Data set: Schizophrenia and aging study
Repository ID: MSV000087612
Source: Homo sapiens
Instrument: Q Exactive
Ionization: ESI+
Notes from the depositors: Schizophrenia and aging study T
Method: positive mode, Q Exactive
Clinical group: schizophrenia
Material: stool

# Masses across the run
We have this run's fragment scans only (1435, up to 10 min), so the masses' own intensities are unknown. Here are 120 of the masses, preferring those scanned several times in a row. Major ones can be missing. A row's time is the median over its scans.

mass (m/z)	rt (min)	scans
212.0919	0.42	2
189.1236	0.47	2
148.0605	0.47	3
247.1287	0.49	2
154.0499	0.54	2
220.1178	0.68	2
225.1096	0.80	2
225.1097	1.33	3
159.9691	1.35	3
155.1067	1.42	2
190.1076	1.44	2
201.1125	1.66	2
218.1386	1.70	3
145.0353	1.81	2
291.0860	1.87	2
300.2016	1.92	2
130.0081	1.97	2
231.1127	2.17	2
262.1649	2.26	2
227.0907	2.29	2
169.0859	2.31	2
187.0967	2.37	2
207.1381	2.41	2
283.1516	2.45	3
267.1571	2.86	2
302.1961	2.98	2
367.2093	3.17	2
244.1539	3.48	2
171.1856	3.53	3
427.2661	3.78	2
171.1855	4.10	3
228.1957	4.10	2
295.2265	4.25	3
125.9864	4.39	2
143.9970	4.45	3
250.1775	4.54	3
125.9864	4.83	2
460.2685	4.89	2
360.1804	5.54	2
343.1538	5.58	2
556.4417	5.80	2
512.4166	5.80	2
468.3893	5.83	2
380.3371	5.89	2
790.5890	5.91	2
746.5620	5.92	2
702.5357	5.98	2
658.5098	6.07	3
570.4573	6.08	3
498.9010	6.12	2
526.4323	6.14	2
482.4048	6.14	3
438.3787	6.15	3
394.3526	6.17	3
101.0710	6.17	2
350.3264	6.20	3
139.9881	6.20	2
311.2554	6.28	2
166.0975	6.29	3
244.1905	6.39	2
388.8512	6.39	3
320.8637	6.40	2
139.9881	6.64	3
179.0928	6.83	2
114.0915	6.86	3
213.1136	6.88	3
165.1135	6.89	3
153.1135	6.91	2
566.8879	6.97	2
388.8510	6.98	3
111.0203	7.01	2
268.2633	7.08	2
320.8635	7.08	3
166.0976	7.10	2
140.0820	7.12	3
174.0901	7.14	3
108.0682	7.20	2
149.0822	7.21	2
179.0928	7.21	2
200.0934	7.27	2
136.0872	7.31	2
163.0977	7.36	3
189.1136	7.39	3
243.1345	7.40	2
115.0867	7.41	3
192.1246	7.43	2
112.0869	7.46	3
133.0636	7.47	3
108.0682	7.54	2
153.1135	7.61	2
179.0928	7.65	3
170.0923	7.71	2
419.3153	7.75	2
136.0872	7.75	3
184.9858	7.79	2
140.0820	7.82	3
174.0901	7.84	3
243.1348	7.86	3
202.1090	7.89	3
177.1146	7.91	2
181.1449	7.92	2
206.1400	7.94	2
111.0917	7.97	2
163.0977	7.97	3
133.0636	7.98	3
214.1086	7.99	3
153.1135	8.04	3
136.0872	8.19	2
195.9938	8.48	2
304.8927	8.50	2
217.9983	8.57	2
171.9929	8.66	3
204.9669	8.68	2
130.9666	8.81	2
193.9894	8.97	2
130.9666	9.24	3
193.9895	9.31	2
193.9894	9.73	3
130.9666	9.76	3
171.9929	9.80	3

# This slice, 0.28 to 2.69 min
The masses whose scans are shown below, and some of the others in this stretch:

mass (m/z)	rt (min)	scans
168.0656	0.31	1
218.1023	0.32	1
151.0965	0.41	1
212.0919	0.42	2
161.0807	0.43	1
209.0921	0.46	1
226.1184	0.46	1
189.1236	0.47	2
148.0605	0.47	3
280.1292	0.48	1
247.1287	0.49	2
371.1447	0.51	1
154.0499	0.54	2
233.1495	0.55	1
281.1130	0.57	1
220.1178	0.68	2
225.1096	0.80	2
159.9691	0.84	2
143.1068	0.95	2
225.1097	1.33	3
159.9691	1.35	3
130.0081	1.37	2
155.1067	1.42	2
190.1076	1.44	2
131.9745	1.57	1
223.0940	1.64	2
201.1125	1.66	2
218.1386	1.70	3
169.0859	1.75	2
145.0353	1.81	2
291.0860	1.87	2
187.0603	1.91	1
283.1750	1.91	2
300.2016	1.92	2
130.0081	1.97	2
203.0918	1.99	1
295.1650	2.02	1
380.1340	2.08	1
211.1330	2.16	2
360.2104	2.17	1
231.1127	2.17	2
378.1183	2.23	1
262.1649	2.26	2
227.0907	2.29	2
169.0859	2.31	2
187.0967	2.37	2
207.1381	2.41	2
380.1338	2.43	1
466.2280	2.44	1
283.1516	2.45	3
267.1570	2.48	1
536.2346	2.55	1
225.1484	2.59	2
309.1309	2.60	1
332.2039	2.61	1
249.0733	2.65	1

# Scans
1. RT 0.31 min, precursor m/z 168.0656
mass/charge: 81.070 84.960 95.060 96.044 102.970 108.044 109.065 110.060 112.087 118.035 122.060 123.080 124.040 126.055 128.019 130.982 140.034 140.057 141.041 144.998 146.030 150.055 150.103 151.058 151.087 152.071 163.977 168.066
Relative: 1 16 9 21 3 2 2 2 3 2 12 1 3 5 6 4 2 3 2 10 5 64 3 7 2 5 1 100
Assigned ions: 150.055 C8H8NO2+, 126.055 C6H8NO2+, 124.040 C6H6NO2+, 122.060 C7H8NO+, 96.044 C5H6NO+. The ion is C8H10NO3+. Confidence 0.97.

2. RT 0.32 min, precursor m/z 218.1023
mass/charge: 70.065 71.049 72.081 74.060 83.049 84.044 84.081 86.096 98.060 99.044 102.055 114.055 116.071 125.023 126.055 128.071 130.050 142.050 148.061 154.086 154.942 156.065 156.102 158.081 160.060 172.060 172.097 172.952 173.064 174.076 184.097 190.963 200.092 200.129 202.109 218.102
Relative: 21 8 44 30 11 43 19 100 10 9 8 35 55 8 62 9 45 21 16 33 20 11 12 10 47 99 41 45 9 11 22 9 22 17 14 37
Assigned ions: 172.060 C7H10NO4+, 126.055 C6H8NO2+, 116.071 C5H10NO2+, 86.096 C5H12N+. Likely formula C9H15NO5 ([M+H]+, ion C9H16NO5+). Confidence 0.92. Class: Carboxylic acids and derivatives.

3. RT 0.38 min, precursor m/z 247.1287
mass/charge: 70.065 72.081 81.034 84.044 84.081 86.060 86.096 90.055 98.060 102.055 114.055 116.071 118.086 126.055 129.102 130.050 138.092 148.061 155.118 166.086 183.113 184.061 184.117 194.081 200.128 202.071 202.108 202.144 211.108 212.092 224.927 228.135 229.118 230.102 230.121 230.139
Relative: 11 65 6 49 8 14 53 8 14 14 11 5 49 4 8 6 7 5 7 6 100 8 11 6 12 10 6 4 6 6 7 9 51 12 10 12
Assigned ions: 229.118 C10H17N2O4+, 183.113 C9H15N2O2+, 86.096 C5H12N+, 72.081 C4H10N+. Likely formula C10H18N2O5 ([M+H]+, ion C10H19N2O5+). Confidence 0.97. Class: Carboxylic acids and derivatives.
Candidates for C10H18N2O5 [M+H]+, with the chance of each: H-glu-val-oh, CC(C)C(NC(=O)C(N)CCC(=O)O)C(=O)O (49%); gamma-glutamylvaline, CC(C)C(NC(=O)CCC(N)C(=O)O)C(=O)O (9%); other (42%)

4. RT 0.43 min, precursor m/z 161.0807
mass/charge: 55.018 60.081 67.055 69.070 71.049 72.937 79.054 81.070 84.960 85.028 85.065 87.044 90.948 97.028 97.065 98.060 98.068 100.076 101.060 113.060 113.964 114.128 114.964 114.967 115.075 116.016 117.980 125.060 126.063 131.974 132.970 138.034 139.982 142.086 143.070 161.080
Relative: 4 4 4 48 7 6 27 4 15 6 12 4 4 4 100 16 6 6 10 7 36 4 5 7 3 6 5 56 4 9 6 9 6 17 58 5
Peaks explained: 143.070 C7H11O3+, 125.060 C7H9O2+, 97.065 C6H9O+, 69.070 C5H9+. Likely formula C7H12O4 ([M+H]+, ion C7H13O4+). Confidence 0.95.

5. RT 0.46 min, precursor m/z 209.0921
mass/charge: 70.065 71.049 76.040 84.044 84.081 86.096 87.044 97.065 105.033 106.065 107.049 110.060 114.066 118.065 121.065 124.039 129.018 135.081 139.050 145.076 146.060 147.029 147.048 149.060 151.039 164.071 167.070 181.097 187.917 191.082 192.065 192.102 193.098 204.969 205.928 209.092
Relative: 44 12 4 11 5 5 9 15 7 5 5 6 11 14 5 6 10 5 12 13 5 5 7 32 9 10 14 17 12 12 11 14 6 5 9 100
The ion is C10H13N2O3+. Confidence 0.98.

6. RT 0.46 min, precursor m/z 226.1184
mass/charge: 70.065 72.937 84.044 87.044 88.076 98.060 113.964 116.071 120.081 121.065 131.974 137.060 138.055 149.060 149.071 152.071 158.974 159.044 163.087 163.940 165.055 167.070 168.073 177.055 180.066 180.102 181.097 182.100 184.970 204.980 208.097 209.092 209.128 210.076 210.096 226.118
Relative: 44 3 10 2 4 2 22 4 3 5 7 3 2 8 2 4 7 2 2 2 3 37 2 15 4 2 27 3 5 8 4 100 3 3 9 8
Fragment formulas: 209.092 C10H13N2O3+, 167.070 C9H11O3+, 70.065 C4H8N+. Likely formula C10H15N3O3 ([M+H]+, ion C10H16N3O3+). Confidence 0.86. Class: Carboxylic acids and derivatives.

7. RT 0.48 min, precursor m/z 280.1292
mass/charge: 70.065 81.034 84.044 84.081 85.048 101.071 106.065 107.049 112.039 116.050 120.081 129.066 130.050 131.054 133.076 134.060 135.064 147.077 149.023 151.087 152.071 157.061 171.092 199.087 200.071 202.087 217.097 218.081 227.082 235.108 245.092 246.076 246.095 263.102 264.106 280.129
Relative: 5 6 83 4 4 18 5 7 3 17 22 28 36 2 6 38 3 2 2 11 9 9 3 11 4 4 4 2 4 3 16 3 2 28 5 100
Assigned ions: 263.102 C13H15N2O4+, 134.060 C8H8NO+, 130.050 C5H8NO3+, 84.044 C4H6NO+. Likely formula C13H17N3O4 ([M+H]+, ion C13H18N3O4+). Confidence 0.81. Class: Carboxylic acids and derivatives.

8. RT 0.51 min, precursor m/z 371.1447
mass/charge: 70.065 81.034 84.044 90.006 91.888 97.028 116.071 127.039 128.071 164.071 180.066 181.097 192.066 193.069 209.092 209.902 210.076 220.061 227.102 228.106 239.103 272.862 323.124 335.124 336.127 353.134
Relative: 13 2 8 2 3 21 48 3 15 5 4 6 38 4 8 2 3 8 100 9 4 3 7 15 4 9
Peaks explained: 227.102 C10H15N2O4+, 192.066 C10H10NO3+, 116.071 C5H10NO2+, 97.028 C5H5O2+. The ion is C16H23N2O8+. Confidence 1.00. Class: Carboxylic acids and derivatives.

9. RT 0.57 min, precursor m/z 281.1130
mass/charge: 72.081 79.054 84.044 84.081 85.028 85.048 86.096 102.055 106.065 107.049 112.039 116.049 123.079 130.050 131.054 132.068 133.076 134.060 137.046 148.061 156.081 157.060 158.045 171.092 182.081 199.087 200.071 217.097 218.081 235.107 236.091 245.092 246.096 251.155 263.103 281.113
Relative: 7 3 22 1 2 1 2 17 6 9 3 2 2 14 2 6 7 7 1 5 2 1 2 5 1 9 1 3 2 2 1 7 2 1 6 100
Fragments: 102.055 C4H8NO2+, 84.044 C4H6NO+. Likely formula C13H16N2O5 ([M+H]+, ion C13H17N2O5+). Confidence 0.92. Class: Carboxylic acids and derivatives.

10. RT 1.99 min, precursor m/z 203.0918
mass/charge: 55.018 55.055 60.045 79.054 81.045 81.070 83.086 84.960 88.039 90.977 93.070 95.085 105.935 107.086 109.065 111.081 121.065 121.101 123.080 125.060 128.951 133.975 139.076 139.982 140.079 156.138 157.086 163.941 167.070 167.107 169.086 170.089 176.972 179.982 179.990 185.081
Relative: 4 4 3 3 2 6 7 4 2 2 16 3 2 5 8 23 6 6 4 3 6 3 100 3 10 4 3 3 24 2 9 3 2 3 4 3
Assigned product ions: 167.070 C9H11O3+, 139.076 C8H11O2+, 111.081 C7H11O+, 109.065 C7H9O+, 93.070 C7H9+, 83.086 C6H11+. Likely formula C9H14O5 ([M+H]+, ion C9H15O5+). Confidence 0.89.

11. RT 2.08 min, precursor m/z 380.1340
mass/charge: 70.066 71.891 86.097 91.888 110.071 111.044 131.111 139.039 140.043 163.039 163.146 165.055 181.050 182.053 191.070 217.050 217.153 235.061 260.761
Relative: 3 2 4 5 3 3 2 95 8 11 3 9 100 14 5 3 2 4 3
Fragments: 181.050 C9H9O4+, 165.055 C9H9O3+, 163.039 C9H7O3+, 139.039 C7H7O3+. Likely formula C18H18O8 ([M+NH4]+, ion C18H22NO8+). Confidence 0.98.

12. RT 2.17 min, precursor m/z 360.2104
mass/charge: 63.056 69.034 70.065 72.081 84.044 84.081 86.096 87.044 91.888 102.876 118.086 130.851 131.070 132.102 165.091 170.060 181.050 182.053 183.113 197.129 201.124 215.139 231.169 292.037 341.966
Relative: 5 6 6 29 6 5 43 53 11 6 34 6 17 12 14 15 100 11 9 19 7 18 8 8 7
Low-mass fragments fit 131.070 C6H11O3+, 118.086 C5H12NO2+, 87.044 C4H7O2+, 86.096 C5H12N+, 72.081 C4H10N+. Often a marker: 86.096 (leucine or isoleucine immonium); isomers are possible.

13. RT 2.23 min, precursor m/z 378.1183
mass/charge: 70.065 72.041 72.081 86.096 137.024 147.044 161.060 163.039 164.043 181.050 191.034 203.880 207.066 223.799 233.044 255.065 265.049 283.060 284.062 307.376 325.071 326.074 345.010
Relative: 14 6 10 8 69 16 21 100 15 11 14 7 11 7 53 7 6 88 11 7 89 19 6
Fragments: 325.071 C18H13O6+, 283.060 C16H11O5+, 233.044 C12H9O5+, 163.039 C9H7O3+, 161.060 C10H9O2+, 137.024 C7H5O3+. Likely formula C18H16O8 ([M+NH4]+, ion C18H20NO8+). Confidence 0.98.
Candidates for C18H16O8 [M+NH4]+, with the chance of each: O=C(O)C1C(c2ccc(O)c(O)c2)C(C(=O)O)C1c1ccc(O)c(O)c1 (6%); O=C(O)CC(C(=Cc1ccc(O)c(O)c1)C(=O)O)c1ccc(O)c(O)c1 (in silico) (5%); other (89%)

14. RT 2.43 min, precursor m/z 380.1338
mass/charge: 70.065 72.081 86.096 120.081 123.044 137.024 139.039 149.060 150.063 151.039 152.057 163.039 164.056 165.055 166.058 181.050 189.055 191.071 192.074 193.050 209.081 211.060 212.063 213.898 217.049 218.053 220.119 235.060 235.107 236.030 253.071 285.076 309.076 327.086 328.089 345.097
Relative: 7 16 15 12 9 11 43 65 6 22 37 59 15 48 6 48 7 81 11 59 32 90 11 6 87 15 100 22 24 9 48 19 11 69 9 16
Losses from the precursor: H2O + NH3 to 345.097. Fragments: 327.086 C18H15O6+, 217.049 C12H9O4+, 211.060 C10H11O5+, 191.071 C11H11O3+, 163.039 C9H7O3+, 149.060 C9H9O2+. Likely formula C18H18O8 ([M+NH4]+, ion C18H22NO8+). Confidence 0.97.

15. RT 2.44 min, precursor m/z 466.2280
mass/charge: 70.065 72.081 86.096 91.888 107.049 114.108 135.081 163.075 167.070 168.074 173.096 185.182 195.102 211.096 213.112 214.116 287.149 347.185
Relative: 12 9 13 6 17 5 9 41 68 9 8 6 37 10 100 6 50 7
Peaks explained: 213.112 C11H17O4+, 167.070 C9H11O3+. The ion is C20H36NO11+. Confidence 1.00.

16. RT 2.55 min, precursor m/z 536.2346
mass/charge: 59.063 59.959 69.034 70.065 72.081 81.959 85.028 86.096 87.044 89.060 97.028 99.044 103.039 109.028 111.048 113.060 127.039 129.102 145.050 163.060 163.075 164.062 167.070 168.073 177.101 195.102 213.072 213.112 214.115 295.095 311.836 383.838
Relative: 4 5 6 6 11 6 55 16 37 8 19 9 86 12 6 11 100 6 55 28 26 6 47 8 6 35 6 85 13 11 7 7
Peaks explained: 213.112 C11H17O4+, 145.050 C6H9O4+, 127.039 C6H7O3+, 103.039 C4H7O3+. Likely formula C23H34O13 ([M+NH4]+, ion C23H38NO13+). Confidence 0.90.

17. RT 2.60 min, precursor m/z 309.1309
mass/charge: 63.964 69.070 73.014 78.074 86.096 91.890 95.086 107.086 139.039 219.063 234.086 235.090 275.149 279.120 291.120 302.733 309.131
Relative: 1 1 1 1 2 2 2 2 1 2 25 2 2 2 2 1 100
Fragment formulas: 279.120 C13H20NaO5+, 219.063 C10H12NaO4+, 107.086 C8H11+. Likely formula C14H22O6 ([M+Na]+, ion C14H22NaO6+). Confidence 0.93.
Candidates for C14H22O6 [M+Na]+, with the chance of each: COc1cc(CCCO)cc(OC)c1OC(CO)CO (48%); other (52%)

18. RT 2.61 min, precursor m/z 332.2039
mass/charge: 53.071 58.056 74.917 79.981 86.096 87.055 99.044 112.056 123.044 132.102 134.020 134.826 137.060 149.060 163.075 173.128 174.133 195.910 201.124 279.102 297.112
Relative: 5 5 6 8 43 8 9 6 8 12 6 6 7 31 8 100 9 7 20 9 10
Low-mass fragments fit 173.128 C8H17N2O2+, 132.102 C6H14NO2+, 99.044 C5H7O2+, 87.055 C3H7N2O+, 86.096 C5H12N+. Often a marker: 86.096 (leucine or isoleucine immonium); isomers are possible.

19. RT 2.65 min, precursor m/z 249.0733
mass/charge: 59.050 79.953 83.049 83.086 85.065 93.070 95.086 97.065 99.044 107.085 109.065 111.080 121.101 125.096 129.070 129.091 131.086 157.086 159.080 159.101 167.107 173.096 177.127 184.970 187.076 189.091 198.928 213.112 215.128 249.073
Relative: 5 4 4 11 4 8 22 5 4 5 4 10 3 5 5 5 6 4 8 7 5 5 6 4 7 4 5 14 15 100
Likely formula C11H14O5 ([M+Na]+, ion C11H14NaO5+). This ion alone may not settle the call. Confidence 0.92.

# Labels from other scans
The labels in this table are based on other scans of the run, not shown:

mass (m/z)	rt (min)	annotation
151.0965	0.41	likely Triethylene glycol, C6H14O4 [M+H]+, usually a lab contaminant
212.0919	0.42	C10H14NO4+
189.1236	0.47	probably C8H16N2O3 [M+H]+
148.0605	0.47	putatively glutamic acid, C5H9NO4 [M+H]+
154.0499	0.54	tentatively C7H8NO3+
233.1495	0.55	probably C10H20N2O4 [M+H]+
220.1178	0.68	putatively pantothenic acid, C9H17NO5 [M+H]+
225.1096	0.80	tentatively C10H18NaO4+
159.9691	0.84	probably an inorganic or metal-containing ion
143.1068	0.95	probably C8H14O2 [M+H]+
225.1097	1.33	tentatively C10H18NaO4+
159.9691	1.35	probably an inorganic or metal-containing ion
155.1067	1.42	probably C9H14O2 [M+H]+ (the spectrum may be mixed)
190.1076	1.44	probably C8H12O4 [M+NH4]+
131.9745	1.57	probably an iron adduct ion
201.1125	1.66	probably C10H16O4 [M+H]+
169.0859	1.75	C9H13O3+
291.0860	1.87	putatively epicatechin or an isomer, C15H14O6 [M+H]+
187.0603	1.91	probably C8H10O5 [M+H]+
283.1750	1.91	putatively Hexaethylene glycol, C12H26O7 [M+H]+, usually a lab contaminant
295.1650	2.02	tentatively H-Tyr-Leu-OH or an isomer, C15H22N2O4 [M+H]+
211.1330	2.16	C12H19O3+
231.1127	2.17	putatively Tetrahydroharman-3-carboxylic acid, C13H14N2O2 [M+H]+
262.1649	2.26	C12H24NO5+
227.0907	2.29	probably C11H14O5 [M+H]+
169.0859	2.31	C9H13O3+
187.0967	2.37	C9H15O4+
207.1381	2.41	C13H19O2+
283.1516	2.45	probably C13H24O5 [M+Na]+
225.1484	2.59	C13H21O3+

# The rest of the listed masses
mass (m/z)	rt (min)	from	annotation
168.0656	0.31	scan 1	C8H10NO3+
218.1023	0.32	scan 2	probably C9H15NO5 [M+H]+
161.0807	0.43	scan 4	probably C7H12O4 [M+H]+
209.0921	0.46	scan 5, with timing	probably [M+H-NH3]+ of the molecule that gives 226.1184 (C10H15N3O3)
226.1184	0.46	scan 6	probably C10H15N3O3 [M+H]+
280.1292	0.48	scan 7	probably C13H17N3O4 [M+H]+
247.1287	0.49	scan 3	probably C10H18N2O5 [M+H]+
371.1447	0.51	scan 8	C16H23N2O8+
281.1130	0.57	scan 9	probably C13H16N2O5 [M+H]+
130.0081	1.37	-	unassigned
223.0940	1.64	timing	probably [M+Na]+ of the molecule that gives 201.1125 (C10H16O4)
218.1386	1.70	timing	probably [M+NH4]+ of the molecule that gives 201.1125 (C10H16O4)
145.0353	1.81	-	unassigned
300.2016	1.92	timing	probably [M+NH4]+ of the molecule that gives 283.1750 (putatively Hexaethylene glycol), usually a lab contaminant
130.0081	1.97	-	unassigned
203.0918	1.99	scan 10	probably C9H14O5 [M+H]+
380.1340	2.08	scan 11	probably C18H18O8 [M+NH4]+
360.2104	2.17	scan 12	unassigned
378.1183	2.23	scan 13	probably C18H16O8 [M+NH4]+
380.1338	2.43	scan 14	probably C18H18O8 [M+NH4]+
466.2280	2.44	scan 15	C20H36NO11+
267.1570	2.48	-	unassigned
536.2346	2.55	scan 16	probably C23H34O13 [M+NH4]+
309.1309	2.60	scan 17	probably C14H22O6 [M+Na]+
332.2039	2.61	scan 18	unassigned
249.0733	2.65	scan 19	probably C11H14O5 [M+Na]+

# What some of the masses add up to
- At 0.46 min, 2 masses probably come from one molecule, C10H15N3O3: 226.1184 [M+H]+ and 209.0921 [M+H-NH3]+.
- At 1.66 min, 3 masses probably come from one molecule, C10H16O4: 201.1125 [M+H]+, 223.0940 [M+Na]+ and 218.1386 [M+NH4]+.
- At 1.91 min, 2 masses probably come from one molecule, putatively Hexaethylene glycol (C12H26O7), usually a lab contaminant: 283.1750 [M+H]+ and 300.2016 [M+NH4]+.